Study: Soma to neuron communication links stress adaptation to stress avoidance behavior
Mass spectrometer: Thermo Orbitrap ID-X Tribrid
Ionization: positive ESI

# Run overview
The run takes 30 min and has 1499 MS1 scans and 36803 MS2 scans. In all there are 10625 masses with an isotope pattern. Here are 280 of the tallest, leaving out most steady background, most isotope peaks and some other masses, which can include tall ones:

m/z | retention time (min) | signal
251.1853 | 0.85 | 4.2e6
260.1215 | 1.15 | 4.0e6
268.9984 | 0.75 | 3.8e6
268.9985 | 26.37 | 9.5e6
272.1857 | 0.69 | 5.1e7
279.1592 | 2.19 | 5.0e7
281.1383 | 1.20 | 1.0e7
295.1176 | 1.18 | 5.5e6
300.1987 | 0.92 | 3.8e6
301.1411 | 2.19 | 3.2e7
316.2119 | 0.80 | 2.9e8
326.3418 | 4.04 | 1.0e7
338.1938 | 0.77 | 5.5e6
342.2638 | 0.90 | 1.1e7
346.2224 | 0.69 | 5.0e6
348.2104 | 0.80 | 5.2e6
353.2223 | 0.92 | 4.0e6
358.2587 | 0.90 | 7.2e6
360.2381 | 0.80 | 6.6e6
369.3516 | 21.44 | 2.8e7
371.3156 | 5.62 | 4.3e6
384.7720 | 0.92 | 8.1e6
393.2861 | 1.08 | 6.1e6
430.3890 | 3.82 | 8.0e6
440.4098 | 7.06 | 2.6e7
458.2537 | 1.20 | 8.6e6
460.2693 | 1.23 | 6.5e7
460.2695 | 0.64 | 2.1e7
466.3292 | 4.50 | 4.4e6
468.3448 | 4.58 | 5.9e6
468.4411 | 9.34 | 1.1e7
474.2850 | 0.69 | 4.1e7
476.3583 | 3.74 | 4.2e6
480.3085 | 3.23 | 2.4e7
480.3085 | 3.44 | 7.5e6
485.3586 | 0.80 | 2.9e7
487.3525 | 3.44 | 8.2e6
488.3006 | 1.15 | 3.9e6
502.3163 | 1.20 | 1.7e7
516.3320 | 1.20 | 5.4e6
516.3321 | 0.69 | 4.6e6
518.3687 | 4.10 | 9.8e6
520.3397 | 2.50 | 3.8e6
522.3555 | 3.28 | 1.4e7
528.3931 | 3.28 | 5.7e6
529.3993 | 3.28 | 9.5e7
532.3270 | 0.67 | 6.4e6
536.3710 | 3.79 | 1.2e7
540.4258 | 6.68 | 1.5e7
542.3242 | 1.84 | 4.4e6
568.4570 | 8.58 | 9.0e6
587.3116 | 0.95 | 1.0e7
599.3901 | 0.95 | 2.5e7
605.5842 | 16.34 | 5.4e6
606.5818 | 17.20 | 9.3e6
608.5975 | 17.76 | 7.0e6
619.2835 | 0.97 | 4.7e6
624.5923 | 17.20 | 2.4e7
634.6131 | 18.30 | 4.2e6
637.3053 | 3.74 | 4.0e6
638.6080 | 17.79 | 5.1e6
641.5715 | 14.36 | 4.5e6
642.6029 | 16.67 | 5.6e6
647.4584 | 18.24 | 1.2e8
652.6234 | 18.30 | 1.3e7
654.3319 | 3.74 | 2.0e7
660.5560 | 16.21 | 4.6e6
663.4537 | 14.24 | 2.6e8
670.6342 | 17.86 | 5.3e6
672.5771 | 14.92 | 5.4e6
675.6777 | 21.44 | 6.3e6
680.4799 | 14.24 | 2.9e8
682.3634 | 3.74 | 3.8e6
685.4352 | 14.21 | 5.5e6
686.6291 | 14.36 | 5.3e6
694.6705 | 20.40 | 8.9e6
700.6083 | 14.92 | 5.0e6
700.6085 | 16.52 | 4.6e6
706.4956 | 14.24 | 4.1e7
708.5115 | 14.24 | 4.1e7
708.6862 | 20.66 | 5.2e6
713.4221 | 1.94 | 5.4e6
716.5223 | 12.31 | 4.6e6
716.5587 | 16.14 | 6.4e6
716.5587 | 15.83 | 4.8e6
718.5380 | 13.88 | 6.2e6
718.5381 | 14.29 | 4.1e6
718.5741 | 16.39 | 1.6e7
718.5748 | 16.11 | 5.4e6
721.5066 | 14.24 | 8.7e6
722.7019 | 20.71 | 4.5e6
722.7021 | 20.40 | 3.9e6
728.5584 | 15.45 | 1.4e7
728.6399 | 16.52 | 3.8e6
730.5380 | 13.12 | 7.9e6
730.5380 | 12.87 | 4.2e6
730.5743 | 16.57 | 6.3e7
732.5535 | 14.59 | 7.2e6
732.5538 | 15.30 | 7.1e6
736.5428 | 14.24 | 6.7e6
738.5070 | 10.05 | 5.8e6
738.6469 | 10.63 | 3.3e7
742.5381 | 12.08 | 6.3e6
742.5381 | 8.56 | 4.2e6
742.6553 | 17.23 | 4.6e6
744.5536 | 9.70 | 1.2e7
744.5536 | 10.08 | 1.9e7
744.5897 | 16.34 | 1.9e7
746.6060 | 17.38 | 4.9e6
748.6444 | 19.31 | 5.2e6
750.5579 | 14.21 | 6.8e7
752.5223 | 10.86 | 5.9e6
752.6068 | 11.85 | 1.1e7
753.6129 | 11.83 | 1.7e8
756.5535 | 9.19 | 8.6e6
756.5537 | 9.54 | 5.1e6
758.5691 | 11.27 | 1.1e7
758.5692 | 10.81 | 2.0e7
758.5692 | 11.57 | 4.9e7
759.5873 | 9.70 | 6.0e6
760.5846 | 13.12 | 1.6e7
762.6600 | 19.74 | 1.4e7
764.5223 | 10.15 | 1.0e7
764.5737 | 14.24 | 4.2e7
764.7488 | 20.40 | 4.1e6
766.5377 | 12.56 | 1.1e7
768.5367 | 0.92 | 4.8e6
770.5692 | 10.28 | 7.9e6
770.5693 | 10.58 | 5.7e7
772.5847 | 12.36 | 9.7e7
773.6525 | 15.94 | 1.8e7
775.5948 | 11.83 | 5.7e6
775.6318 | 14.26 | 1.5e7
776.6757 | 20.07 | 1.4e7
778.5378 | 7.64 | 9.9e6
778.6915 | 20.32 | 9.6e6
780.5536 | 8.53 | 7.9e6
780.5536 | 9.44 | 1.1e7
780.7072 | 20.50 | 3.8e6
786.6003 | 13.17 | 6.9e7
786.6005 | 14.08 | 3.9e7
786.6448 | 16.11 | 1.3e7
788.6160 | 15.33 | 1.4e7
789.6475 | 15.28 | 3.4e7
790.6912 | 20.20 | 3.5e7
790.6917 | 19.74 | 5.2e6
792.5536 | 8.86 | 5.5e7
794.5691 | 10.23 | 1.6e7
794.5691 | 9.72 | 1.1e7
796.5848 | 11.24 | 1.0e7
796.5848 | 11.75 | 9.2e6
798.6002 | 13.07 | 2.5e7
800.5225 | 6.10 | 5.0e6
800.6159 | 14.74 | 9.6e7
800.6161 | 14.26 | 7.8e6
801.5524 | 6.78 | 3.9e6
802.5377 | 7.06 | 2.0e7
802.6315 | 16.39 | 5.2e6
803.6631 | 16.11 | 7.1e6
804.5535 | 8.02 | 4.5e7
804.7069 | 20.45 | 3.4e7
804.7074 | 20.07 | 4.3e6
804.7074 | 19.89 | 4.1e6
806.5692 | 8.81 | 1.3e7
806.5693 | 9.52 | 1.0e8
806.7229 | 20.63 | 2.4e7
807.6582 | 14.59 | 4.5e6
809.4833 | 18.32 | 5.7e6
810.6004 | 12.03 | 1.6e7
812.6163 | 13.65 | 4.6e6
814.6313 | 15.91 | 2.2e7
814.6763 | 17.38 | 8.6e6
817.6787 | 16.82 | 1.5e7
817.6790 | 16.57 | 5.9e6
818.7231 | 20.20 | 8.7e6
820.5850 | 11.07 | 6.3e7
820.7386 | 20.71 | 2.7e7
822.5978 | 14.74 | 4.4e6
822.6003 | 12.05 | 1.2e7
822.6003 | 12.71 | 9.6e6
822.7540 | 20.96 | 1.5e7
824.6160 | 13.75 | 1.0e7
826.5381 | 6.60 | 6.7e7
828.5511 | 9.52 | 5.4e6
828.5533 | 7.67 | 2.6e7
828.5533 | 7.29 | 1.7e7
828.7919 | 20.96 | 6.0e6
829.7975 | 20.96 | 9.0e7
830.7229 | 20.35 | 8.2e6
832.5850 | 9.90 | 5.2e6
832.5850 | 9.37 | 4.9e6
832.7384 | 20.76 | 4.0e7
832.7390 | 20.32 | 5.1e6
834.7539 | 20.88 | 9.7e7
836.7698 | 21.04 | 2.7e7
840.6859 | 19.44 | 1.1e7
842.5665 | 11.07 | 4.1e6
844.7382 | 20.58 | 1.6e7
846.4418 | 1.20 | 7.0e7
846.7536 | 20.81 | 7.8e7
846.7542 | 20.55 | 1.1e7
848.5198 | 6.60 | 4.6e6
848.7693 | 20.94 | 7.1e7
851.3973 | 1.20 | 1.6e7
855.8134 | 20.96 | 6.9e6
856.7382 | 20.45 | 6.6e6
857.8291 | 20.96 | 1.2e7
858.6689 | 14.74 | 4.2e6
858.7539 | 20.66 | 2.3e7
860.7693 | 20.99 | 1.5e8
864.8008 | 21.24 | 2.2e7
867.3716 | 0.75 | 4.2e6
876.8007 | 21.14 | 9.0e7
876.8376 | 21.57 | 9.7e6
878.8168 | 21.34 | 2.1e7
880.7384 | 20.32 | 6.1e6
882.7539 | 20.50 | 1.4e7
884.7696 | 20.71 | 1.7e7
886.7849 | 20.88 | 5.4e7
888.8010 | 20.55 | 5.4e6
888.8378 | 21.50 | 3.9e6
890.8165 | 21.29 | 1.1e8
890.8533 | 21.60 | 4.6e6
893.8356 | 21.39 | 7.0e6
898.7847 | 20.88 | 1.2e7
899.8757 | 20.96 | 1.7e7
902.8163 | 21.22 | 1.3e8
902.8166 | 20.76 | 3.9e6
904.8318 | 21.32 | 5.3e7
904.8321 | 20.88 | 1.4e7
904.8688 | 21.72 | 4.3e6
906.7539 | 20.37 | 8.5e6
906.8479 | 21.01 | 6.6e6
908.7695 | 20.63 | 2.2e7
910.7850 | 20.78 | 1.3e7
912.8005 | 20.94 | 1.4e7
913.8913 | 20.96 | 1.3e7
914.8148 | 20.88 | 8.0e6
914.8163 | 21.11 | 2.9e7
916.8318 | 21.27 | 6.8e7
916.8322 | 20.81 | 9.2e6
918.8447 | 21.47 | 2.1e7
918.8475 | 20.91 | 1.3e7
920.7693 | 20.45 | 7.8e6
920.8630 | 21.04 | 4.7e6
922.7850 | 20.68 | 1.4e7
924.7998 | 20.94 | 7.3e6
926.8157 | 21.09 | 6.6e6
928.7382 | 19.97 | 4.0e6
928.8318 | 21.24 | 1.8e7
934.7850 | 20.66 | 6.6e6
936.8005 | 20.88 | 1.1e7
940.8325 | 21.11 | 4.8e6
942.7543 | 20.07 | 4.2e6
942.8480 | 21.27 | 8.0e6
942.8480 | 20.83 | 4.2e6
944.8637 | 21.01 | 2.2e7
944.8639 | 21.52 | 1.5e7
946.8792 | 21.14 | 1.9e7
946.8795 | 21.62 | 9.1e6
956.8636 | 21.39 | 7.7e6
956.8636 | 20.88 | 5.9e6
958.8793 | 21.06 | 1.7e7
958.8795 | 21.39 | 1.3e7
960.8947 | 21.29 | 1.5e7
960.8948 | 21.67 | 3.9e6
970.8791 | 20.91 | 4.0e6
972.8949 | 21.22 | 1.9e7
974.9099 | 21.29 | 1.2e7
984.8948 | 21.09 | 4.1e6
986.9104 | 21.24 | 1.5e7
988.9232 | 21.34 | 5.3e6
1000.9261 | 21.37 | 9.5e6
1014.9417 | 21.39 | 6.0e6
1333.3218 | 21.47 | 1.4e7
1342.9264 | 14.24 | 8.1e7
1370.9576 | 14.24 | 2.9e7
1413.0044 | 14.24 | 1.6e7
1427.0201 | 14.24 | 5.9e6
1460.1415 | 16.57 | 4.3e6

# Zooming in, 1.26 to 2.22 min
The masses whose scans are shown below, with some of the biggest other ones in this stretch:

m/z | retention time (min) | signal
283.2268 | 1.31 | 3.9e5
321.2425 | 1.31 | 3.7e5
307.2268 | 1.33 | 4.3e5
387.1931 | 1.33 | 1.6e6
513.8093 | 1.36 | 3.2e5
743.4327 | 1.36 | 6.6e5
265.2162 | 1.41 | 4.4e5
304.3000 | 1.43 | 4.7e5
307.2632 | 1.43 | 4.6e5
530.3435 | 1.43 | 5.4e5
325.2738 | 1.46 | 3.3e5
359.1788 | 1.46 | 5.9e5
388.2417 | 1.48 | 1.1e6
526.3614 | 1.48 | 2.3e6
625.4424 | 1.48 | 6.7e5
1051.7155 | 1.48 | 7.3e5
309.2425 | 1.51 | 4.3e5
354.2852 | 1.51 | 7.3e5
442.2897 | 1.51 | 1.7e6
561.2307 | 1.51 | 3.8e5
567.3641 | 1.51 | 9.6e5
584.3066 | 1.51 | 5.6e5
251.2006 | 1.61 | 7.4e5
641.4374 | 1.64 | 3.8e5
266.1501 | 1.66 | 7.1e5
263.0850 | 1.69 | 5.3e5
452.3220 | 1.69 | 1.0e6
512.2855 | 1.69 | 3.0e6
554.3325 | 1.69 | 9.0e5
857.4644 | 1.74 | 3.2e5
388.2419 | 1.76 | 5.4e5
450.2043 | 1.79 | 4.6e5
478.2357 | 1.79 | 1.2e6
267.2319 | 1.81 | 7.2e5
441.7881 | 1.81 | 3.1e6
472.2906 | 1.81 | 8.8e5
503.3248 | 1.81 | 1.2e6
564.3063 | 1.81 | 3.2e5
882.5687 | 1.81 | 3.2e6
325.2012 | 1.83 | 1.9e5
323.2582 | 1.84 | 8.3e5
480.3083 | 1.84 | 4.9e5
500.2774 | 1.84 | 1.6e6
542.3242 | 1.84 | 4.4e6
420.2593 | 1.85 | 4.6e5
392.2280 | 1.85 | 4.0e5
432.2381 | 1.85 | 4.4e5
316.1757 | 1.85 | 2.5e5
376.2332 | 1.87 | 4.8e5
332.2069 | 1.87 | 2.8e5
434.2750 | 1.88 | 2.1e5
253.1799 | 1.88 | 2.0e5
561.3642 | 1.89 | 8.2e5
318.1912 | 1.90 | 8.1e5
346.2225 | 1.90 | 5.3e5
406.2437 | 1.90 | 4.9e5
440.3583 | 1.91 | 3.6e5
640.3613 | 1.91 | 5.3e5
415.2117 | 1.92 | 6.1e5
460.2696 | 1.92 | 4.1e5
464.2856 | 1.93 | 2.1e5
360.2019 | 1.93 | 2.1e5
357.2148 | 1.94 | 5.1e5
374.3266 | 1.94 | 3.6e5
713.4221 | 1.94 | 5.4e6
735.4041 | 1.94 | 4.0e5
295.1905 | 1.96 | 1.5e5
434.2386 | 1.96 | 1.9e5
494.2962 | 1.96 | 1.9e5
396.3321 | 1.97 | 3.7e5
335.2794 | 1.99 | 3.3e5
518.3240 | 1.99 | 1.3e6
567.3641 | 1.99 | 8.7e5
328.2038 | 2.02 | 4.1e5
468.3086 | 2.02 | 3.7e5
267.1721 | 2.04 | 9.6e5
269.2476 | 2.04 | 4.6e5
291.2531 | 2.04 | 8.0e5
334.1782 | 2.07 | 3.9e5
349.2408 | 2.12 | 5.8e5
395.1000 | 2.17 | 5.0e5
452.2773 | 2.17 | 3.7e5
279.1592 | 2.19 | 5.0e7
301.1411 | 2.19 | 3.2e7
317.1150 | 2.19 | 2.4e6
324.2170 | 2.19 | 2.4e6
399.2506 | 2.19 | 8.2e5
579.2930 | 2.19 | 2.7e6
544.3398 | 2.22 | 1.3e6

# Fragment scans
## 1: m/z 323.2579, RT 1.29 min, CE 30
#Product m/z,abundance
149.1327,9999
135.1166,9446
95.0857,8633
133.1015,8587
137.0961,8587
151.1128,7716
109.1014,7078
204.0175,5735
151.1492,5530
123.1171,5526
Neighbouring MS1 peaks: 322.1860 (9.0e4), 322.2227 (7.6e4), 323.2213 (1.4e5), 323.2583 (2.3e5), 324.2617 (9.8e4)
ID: The ion is C20H35O3+. Estimated probability 0.96.
Assigned peaks: 149.1327: C11H17+ | 137.0961: C9H13O+ | 135.1166: C10H15+ | 133.1015: C10H13+ | 123.1171: C9H15+ | 109.1014: C8H13+ | 95.0857: C7H11+
Possible structures for C20H34O3 [M+H]+ (probability): 8% Darutigenol, CC1(C(O)CO)C=C2CCC3C(C)(C)C(O)CCC3(C)C2CC1 | 4% 8S-Plexaurolone, C=C(C)C1CCC(C)C(=O)CCC(C)CC(=O)CC(C)C(O)C1 | 88% not listed

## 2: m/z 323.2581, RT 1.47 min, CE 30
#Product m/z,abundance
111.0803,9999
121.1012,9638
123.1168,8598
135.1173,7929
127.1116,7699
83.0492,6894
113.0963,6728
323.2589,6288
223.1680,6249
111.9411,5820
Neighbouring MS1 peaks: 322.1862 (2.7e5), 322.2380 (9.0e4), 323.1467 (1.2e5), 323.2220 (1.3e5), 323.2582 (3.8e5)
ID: The ion is C20H35O3+. Estimated probability 0.93.
Assigned peaks: 323.2589: C20H35O3+ (precursor) | 223.1680: C14H23O2+ | 135.1173: C10H15+ | 127.1116: C8H15O+ | 123.1168: C9H15+ | 121.1012: C9H13+ | 113.0963: C7H13O+ | 111.0803: C7H11O+ | 83.0492: C5H7O+

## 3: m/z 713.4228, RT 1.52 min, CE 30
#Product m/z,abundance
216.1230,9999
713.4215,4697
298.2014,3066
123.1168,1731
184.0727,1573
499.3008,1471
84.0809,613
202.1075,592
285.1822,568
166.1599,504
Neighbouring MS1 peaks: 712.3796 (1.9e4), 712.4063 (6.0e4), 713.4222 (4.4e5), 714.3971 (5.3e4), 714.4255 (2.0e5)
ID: By mass alone: 123.1168 C9H15+, 84.0809 C5H10N+.

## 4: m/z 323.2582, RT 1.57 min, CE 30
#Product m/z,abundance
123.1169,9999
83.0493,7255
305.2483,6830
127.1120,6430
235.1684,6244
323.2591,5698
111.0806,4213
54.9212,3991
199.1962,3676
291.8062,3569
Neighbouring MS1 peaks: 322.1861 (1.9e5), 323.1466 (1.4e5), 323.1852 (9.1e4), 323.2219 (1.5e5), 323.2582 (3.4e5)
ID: The ion is C20H35O3+. Estimated probability 1.00.
Assigned peaks: 323.2591: C20H35O3+ (precursor) | 235.1684: C15H23O2+ (loss of C5H12O) | 127.1120: C8H15O+ | 123.1169: C9H15+ | 111.0806: C7H11O+ | 83.0493: C5H7O+

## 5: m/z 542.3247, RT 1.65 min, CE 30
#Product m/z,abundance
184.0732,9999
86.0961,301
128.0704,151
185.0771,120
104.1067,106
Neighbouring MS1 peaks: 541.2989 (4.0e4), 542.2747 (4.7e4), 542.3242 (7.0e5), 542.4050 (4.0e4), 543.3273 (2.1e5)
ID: The ion is C28H49NO7P+. Estimated probability 1.00.
Assigned peaks: 184.0732: C5H15NO4P+

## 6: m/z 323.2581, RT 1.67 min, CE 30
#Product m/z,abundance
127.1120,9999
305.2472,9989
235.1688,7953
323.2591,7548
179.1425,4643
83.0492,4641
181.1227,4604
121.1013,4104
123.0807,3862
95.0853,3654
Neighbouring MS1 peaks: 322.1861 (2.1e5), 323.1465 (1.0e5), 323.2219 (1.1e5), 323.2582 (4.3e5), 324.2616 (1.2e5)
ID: The ion is C20H35O3+. Estimated probability 1.00.
Assigned peaks: 323.2591: C20H35O3+ (precursor) | 305.2472: C20H33O2+ (loss of H2O) | 235.1688: C15H23O2+ (loss of C5H12O) | 181.1227: C11H17O2+ | 179.1425: C12H19O+ | 127.1120: C8H15O+ | 123.0807: C8H11O+ | 121.1013: C9H13+ | 95.0853: C7H11+ | 83.0492: C5H7O+

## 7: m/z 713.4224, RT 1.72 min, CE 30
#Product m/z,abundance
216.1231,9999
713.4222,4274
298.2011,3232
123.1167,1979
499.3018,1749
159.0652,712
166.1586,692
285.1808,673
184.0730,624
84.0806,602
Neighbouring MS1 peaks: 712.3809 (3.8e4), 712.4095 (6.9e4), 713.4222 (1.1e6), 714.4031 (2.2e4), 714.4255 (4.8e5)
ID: Ion formula probably C36H61N2O12+. Estimated probability 0.67.
Assigned peaks: 713.4222: C36H61N2O12+ (precursor) | 499.3018: C25H43N2O8+ | 298.2011: C16H28NO4+ | 285.1808: C14H25N2O4+ | 216.1231: C10H18NO4+ | 166.1586: C11H20N+ | 159.0652: C7H11O4+ | 123.1167: C9H15+ | 84.0806: C5H10N+

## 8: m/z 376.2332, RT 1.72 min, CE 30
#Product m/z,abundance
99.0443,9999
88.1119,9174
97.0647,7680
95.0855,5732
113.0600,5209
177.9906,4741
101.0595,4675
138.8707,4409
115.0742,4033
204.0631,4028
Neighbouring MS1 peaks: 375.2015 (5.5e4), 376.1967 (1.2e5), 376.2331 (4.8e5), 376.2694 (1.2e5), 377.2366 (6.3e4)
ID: Ion formula probably C18H34NO7+. A better scan would help confirm this. Estimated probability 0.73.
Assigned peaks: 113.0600: C6H9O2+ | 101.0595: C5H9O2+ | 99.0443: C5H7O2+ | 97.0647: C6H9O+ | 95.0855: C7H11+ | 88.1119: C5H14N+

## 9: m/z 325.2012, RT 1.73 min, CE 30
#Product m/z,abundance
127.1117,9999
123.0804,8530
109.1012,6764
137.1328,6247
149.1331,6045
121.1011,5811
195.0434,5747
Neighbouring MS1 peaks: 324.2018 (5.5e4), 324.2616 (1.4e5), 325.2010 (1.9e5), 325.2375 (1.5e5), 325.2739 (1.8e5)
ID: Ion formula probably C18H29O5+. A better scan would help confirm this. Estimated probability 0.80. The spectrum may be mixed.
Assigned peaks: 149.1331: C11H17+ | 137.1328: C10H17+ | 127.1117: C8H15O+ | 123.0804: C8H11O+ | 121.1011: C9H13+ | 109.1012: C8H13+
Possible structures for C18H28O5 [M+H]+ (probability): 13% Hymeglusin, CC(=CC(=O)O)C=C(C)CC(C)CCCCC1OC(=O)C1CO | 87% not listed

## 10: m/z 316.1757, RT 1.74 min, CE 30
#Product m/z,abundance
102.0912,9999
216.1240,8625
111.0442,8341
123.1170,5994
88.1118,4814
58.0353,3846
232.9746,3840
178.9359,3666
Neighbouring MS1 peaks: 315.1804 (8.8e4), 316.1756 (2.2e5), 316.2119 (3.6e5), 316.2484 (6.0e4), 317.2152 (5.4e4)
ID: Ion formula probably C15H26NO6+. Estimated probability 0.81. The spectrum may be mixed.
Assigned peaks: 123.1170: C9H15+ | 111.0442: C6H7O2+ | 102.0912: C5H12NO+ | 88.1118: C5H14N+

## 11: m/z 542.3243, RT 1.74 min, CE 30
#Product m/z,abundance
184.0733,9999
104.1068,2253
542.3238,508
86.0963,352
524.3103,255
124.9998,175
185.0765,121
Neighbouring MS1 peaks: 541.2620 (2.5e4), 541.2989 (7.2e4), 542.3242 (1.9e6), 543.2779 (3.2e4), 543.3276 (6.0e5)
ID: LPC 20:5, C28H48NO7P, [M+H]+; lysophosphatidylcholine by its class-specific fragments.
Assigned peaks: 542.3238: C28H49NO7P+ (precursor) | 184.0733: C5H15NO4P+ | 104.1068: C5H14NO+

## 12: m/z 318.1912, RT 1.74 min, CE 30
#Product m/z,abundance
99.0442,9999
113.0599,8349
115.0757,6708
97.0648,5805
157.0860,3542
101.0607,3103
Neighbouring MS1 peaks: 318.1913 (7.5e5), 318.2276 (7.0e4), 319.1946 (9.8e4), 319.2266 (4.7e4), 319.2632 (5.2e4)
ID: Ion C15H28NO6+, likely [M+NH4]+ of C15H24O6; structure open. Estimated probability 0.91.
Assigned peaks: 157.0860: C8H13O3+ | 115.0757: C6H11O2+ | 113.0599: C6H9O2+ | 99.0442: C5H7O2+ | 97.0648: C6H9O+

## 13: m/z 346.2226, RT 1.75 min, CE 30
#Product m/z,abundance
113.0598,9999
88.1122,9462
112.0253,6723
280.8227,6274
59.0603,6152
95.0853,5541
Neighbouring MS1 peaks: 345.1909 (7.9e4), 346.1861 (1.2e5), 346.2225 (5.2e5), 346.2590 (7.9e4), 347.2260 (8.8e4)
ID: The ion is C17H32NO6+. A better scan would help confirm this. Estimated probability 0.93.
Assigned peaks: 113.0598: C6H9O2+ | 95.0853: C7H11+ | 88.1122: C5H14N+

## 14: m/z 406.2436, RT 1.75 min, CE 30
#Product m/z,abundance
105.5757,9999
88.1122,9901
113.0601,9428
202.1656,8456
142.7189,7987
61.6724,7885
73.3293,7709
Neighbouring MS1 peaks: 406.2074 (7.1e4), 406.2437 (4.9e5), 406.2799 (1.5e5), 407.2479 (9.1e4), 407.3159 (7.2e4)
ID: Ion formula probably C19H36NO8+. A better scan would help confirm this. Much of the strong signal is not assigned to this ion.

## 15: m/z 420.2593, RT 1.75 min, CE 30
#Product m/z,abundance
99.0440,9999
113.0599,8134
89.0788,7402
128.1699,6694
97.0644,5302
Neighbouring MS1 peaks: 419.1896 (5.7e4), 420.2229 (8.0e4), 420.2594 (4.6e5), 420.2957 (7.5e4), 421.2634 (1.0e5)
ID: Ion formula probably C20H38NO8+. Estimated probability 0.75.
Assigned peaks: 113.0599: C6H9O2+ | 99.0440: C5H7O2+ | 97.0644: C6H9O+

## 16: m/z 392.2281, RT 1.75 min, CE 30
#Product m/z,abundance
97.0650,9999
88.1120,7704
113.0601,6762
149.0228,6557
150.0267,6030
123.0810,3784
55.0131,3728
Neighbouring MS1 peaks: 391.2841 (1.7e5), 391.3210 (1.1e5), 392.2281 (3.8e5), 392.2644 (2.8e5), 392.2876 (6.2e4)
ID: Ion formula probably C18H34NO8+. Estimated probability 0.69. The spectrum may be mixed.
Assigned peaks: 149.0228: C8H5O3+ | 123.0810: C8H11O+ | 113.0601: C6H9O2+ | 97.0650: C6H9O+

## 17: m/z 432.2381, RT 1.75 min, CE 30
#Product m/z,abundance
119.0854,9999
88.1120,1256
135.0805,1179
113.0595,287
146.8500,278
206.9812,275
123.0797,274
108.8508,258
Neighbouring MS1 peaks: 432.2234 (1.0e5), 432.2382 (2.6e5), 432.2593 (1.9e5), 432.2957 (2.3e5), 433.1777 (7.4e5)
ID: Ion formula probably C24H34NO6+. Estimated probability 0.65. The spectrum may be mixed.
Assigned peaks: 135.0805: C9H11O+ | 119.0854: C9H11+ | 88.1120: C5H14N+

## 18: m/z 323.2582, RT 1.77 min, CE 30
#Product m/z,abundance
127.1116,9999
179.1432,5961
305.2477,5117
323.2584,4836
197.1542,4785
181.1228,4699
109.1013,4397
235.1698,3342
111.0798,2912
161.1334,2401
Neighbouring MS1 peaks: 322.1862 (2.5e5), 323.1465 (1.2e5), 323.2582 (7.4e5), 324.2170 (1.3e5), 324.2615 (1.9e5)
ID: The ion is C20H35O3+. Estimated probability 1.00.
Assigned peaks: 323.2584: C20H35O3+ (precursor) | 305.2477: C20H33O2+ (loss of H2O) | 235.1698: C15H23O2+ (loss of C5H12O) | 197.1542: C12H21O2+ | 181.1228: C11H17O2+ | 179.1432: C12H19O+ | 127.1116: C8H15O+ | 111.0798: C7H11O+ | 109.1013: C8H13+

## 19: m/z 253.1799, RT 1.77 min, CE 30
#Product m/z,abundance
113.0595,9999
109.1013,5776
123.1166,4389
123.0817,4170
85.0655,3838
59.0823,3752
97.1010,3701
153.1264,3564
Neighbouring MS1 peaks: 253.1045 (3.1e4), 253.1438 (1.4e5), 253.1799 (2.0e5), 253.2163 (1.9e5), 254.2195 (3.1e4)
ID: The ion is C15H25O3+. Estimated probability 0.97.
Assigned peaks: 153.1264: C10H17O+ | 123.1166: C9H15+ | 113.0595: C6H9O2+ | 109.1013: C8H13+ | 97.1010: C7H13+ | 85.0655: C5H9O+

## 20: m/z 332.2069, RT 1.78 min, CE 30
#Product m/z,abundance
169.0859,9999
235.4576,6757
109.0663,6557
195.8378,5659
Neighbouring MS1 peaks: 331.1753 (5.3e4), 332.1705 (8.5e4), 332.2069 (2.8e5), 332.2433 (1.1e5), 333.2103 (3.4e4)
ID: Ion formula probably C16H30NO6+. A better scan would help confirm this.

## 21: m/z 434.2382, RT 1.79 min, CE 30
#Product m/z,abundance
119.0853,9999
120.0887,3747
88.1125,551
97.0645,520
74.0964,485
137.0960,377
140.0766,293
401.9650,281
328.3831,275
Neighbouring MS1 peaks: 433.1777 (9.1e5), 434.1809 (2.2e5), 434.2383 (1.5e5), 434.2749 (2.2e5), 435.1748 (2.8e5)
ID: By mass alone: 119.0853 C9H11+, 97.0645 C6H9O+. The spectrum may be mixed.

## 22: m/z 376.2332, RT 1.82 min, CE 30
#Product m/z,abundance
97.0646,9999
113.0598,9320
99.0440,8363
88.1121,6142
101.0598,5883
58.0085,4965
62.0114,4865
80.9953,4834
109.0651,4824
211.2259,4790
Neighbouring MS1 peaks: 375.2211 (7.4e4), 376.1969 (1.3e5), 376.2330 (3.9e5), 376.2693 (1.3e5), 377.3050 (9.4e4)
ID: Ion formula probably C18H34NO7+. A better scan would help confirm this. Estimated probability 0.86.
Assigned peaks: 113.0598: C6H9O2+ | 109.0651: C7H9O+ | 101.0598: C5H9O2+ | 99.0440: C5H7O2+ | 97.0646: C6H9O+

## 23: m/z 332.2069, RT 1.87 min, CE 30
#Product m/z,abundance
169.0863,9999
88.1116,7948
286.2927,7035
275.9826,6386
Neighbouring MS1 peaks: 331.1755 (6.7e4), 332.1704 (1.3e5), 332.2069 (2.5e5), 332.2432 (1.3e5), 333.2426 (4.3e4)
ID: Ion formula probably C16H30NO6+. A better scan would help confirm this. Estimated probability 0.83. The spectrum may be mixed.
Assigned peaks: 169.0863: C9H13O3+ | 88.1116: C5H14N+

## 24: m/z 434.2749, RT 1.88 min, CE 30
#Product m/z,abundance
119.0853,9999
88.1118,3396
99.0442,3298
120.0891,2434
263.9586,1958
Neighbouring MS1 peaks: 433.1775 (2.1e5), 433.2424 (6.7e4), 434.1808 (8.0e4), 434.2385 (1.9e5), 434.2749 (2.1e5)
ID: By mass alone: 119.0853 C9H11+, 99.0442 C5H7O2+, 88.1118 C5H14N+. The spectrum may be mixed.

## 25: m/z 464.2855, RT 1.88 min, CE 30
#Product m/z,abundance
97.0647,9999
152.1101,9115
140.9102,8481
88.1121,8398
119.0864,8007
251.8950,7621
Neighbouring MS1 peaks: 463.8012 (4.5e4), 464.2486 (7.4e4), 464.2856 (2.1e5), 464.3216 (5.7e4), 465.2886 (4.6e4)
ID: Ion formula probably C22H42NO9+. This ion alone may not settle the call. The spectrum may be mixed.

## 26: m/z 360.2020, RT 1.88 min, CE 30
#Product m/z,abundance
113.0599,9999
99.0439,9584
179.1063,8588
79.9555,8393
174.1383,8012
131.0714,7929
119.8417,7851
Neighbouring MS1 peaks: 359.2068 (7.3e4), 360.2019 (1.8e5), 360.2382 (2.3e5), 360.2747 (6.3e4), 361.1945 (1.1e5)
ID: Ion formula probably C17H30NO7+. This ion alone may not settle the call. The spectrum may be mixed.

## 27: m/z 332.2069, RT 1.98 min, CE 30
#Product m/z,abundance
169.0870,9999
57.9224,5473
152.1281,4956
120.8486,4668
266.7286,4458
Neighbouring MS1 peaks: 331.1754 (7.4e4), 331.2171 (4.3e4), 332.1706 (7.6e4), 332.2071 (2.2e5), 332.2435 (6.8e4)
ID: Ion formula probably C16H30NO6+. A better scan would help confirm this. Much of the strong signal is not assigned to this ion.

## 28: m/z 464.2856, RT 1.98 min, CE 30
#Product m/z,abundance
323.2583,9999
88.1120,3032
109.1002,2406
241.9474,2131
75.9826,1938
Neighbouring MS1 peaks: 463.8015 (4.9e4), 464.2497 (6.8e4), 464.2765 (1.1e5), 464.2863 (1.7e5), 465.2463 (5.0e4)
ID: By mass alone: 88.1120 C5H14N+. Tentative formulas, best first: C22H42NO9+ 0.46. The spectrum may be mixed.

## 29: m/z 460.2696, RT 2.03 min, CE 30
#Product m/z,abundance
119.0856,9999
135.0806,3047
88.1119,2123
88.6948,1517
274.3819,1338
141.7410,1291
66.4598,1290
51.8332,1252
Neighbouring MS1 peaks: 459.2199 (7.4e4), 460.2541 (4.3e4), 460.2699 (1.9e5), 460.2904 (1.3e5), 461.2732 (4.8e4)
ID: Ion formula probably C26H38NO6+. A better scan would help confirm this. Estimated probability 0.80. The spectrum may be mixed.
Assigned peaks: 135.0806: C9H11O+ | 119.0856: C9H11+

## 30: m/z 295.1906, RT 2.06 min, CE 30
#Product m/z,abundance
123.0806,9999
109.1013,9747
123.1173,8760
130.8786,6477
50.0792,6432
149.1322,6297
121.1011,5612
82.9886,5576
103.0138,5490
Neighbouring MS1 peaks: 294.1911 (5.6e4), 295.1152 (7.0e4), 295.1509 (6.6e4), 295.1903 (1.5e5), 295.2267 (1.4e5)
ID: Ion formula probably C17H27O4+. Estimated probability 0.65. The spectrum may be mixed.
Assigned peaks: 149.1322: C11H17+ | 123.1173: C9H15+ | 123.0806: C8H11O+ | 121.1011: C9H13+ | 109.1013: C8H13+

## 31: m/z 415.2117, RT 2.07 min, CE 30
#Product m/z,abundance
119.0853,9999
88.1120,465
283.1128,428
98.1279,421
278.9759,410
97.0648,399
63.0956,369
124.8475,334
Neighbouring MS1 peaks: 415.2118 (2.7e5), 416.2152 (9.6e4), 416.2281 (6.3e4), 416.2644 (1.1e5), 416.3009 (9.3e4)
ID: Ion formula probably C24H31O6+. Estimated probability 0.82.
Assigned peaks: 119.0853: C9H11+
Possible structures (probability): 29% Schizandrin, COc1cc2c(c(OC)c1OC)-c1c(cc(OC)c(OC)c1OC)CC(C)(O)C(C)C2 as [M+H-H2O]+ | 5% Dimethyldibenzylidene sorbitol, Cc1ccc(C2OC3COC(c4ccc(C)c(C)c4)OC3C(C(O)CO)O2)cc1C as [M+H]+ | 3% CCc1ccc(C2OC3COC(c4ccc(CC)cc4)OC3C(C(O)CO)O2)cc1 as [M+H]+ | 63% not listed

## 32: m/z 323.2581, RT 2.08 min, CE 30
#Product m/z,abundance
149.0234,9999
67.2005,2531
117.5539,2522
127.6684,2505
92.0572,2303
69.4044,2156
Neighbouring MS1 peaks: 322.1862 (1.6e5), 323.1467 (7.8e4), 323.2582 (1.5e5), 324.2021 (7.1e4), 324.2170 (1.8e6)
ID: The ion is C20H35O3+. A better scan would help confirm this. The spectrum may be mixed.

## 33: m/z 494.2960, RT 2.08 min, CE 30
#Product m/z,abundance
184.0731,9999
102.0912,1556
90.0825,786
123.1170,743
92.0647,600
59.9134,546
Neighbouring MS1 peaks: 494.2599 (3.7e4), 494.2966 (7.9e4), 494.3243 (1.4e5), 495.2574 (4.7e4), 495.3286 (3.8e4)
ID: By mass alone: 123.1170 C9H15+, 102.0912 C5H12NO+. The spectrum may be mixed.

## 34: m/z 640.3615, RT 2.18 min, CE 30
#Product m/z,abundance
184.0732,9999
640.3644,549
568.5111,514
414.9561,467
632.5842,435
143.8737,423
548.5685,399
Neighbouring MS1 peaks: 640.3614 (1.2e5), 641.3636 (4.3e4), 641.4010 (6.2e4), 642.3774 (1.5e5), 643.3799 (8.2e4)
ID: Tentative formulas, best first: C33H55NO9P+ 0.25.

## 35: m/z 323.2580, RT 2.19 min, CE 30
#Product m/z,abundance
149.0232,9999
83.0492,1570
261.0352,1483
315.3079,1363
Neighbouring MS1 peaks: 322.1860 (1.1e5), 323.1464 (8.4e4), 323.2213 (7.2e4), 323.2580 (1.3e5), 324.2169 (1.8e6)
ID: Ion formula probably C20H35O3+. The spectrum may be mixed.

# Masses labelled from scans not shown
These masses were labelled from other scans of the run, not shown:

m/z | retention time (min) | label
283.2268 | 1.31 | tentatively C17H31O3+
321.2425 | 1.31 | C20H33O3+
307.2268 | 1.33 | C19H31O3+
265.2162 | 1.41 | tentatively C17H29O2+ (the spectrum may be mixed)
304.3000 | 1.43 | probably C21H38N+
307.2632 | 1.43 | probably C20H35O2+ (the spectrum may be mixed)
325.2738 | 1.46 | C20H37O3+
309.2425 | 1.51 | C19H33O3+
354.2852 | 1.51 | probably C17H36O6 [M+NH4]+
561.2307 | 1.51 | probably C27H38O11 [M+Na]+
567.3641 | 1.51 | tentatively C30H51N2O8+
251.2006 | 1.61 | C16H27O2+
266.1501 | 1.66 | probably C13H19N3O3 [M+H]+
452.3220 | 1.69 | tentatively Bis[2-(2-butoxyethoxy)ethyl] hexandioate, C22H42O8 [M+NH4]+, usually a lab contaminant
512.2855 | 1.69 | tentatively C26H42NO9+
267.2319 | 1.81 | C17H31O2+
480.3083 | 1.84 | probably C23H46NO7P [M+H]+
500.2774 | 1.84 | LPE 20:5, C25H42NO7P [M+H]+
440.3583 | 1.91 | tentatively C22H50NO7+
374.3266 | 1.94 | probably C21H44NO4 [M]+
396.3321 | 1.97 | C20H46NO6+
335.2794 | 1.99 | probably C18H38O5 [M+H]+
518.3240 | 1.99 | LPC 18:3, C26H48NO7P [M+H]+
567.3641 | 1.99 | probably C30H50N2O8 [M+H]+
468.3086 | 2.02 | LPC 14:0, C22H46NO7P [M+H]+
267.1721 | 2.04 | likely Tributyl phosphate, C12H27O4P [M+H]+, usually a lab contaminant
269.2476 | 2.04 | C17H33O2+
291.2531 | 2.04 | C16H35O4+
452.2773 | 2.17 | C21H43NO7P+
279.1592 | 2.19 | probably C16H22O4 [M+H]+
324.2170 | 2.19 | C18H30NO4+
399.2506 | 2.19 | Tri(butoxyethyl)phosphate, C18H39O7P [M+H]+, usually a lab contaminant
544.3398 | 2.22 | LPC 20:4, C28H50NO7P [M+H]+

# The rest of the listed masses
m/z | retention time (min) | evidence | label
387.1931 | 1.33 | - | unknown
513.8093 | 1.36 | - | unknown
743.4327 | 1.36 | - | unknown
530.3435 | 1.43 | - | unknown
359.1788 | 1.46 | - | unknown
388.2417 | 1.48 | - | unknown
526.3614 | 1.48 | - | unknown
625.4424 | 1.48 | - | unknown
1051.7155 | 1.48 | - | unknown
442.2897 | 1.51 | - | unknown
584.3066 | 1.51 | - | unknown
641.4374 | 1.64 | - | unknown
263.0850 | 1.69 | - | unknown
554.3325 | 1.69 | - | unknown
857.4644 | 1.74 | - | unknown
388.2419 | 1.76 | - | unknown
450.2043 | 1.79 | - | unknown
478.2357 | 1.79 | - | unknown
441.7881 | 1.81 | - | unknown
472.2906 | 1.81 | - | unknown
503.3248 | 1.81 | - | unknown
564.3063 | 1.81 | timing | probably [M+Na]+ of the molecule that gives 542.3242 (LPC 20:5)
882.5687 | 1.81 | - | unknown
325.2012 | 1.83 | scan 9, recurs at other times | tentatively C18H29O5+ (the spectrum may be mixed) (perhaps background, or a peak's tail)
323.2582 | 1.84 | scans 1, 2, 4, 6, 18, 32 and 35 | C20H35O3+
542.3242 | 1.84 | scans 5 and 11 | LPC 20:5, C28H48NO7P [M+H]+
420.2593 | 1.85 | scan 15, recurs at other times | tentatively C20H38NO8+ (perhaps background, or a peak's tail)
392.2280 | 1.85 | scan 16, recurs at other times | tentatively C18H34NO8+ (the spectrum may be mixed) (perhaps background, or a peak's tail)
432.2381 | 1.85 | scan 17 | tentatively C24H34NO6+ (the spectrum may be mixed)
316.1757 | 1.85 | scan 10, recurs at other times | tentatively C15H26NO6+ (the spectrum may be mixed) (perhaps background, or a peak's tail)
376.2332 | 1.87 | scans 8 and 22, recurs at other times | tentatively C18H34NO7+ (perhaps background, or a peak's tail)
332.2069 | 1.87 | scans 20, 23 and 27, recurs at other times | tentatively C16H30NO6+ (perhaps background, or a peak's tail)
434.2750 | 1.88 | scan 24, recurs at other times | unknown (perhaps background, or a peak's tail)
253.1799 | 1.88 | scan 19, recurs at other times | C15H25O3+ (perhaps background, or a peak's tail)
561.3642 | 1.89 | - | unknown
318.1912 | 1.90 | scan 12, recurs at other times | probably C15H24O6 [M+NH4]+ (perhaps background, or a peak's tail)
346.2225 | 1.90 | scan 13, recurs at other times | probably C17H32NO6+ (perhaps background, or a peak's tail)
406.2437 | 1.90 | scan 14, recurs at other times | tentatively C19H36NO8+ (the spectrum may be mixed) (perhaps background, or a peak's tail)
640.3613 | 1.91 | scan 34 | unknown
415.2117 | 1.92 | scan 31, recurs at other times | tentatively C24H31O6+ (perhaps background, or a peak's tail)
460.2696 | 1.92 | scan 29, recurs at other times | tentatively C26H38NO6+ (the spectrum may be mixed) (perhaps background, or a peak's tail)
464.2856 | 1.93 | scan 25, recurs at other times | tentatively C22H42NO9+ (the spectrum may be mixed) (perhaps background, or a peak's tail)
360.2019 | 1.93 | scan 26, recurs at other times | tentatively C17H30NO7+ (the spectrum may be mixed) (perhaps background, or a peak's tail)
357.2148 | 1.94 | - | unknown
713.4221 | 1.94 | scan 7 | tentatively C36H61N2O12+
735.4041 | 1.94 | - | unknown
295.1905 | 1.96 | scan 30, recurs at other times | tentatively C17H27O4+ (the spectrum may be mixed) (perhaps background, or a peak's tail)
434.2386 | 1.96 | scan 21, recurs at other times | unknown (perhaps background, or a peak's tail)
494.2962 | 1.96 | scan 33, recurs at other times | unknown (perhaps background, or a peak's tail)
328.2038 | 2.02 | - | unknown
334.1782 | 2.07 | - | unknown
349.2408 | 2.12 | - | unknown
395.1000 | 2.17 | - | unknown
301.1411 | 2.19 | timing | probably [M+Na]+ of the molecule that gives 279.1592 (C16H22O4)
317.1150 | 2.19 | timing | probably [M+K]+ of the molecule that gives 279.1592 (C16H22O4)
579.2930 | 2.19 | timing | probably [2M+Na]+ of the molecule that gives 279.1592 (C16H22O4)

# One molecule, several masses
- At 1.84 min, 2 masses probably come from one molecule, LPC 20:5 (C28H48NO7P): 542.3242 [M+H]+ and 564.3063 [M+Na]+.
- At 2.19 min, 4 masses probably come from one molecule, C16H22O4: 279.1592 [M+H]+, 301.1411 [M+Na]+, 317.1150 [M+K]+ and 579.2930 [2M+Na]+.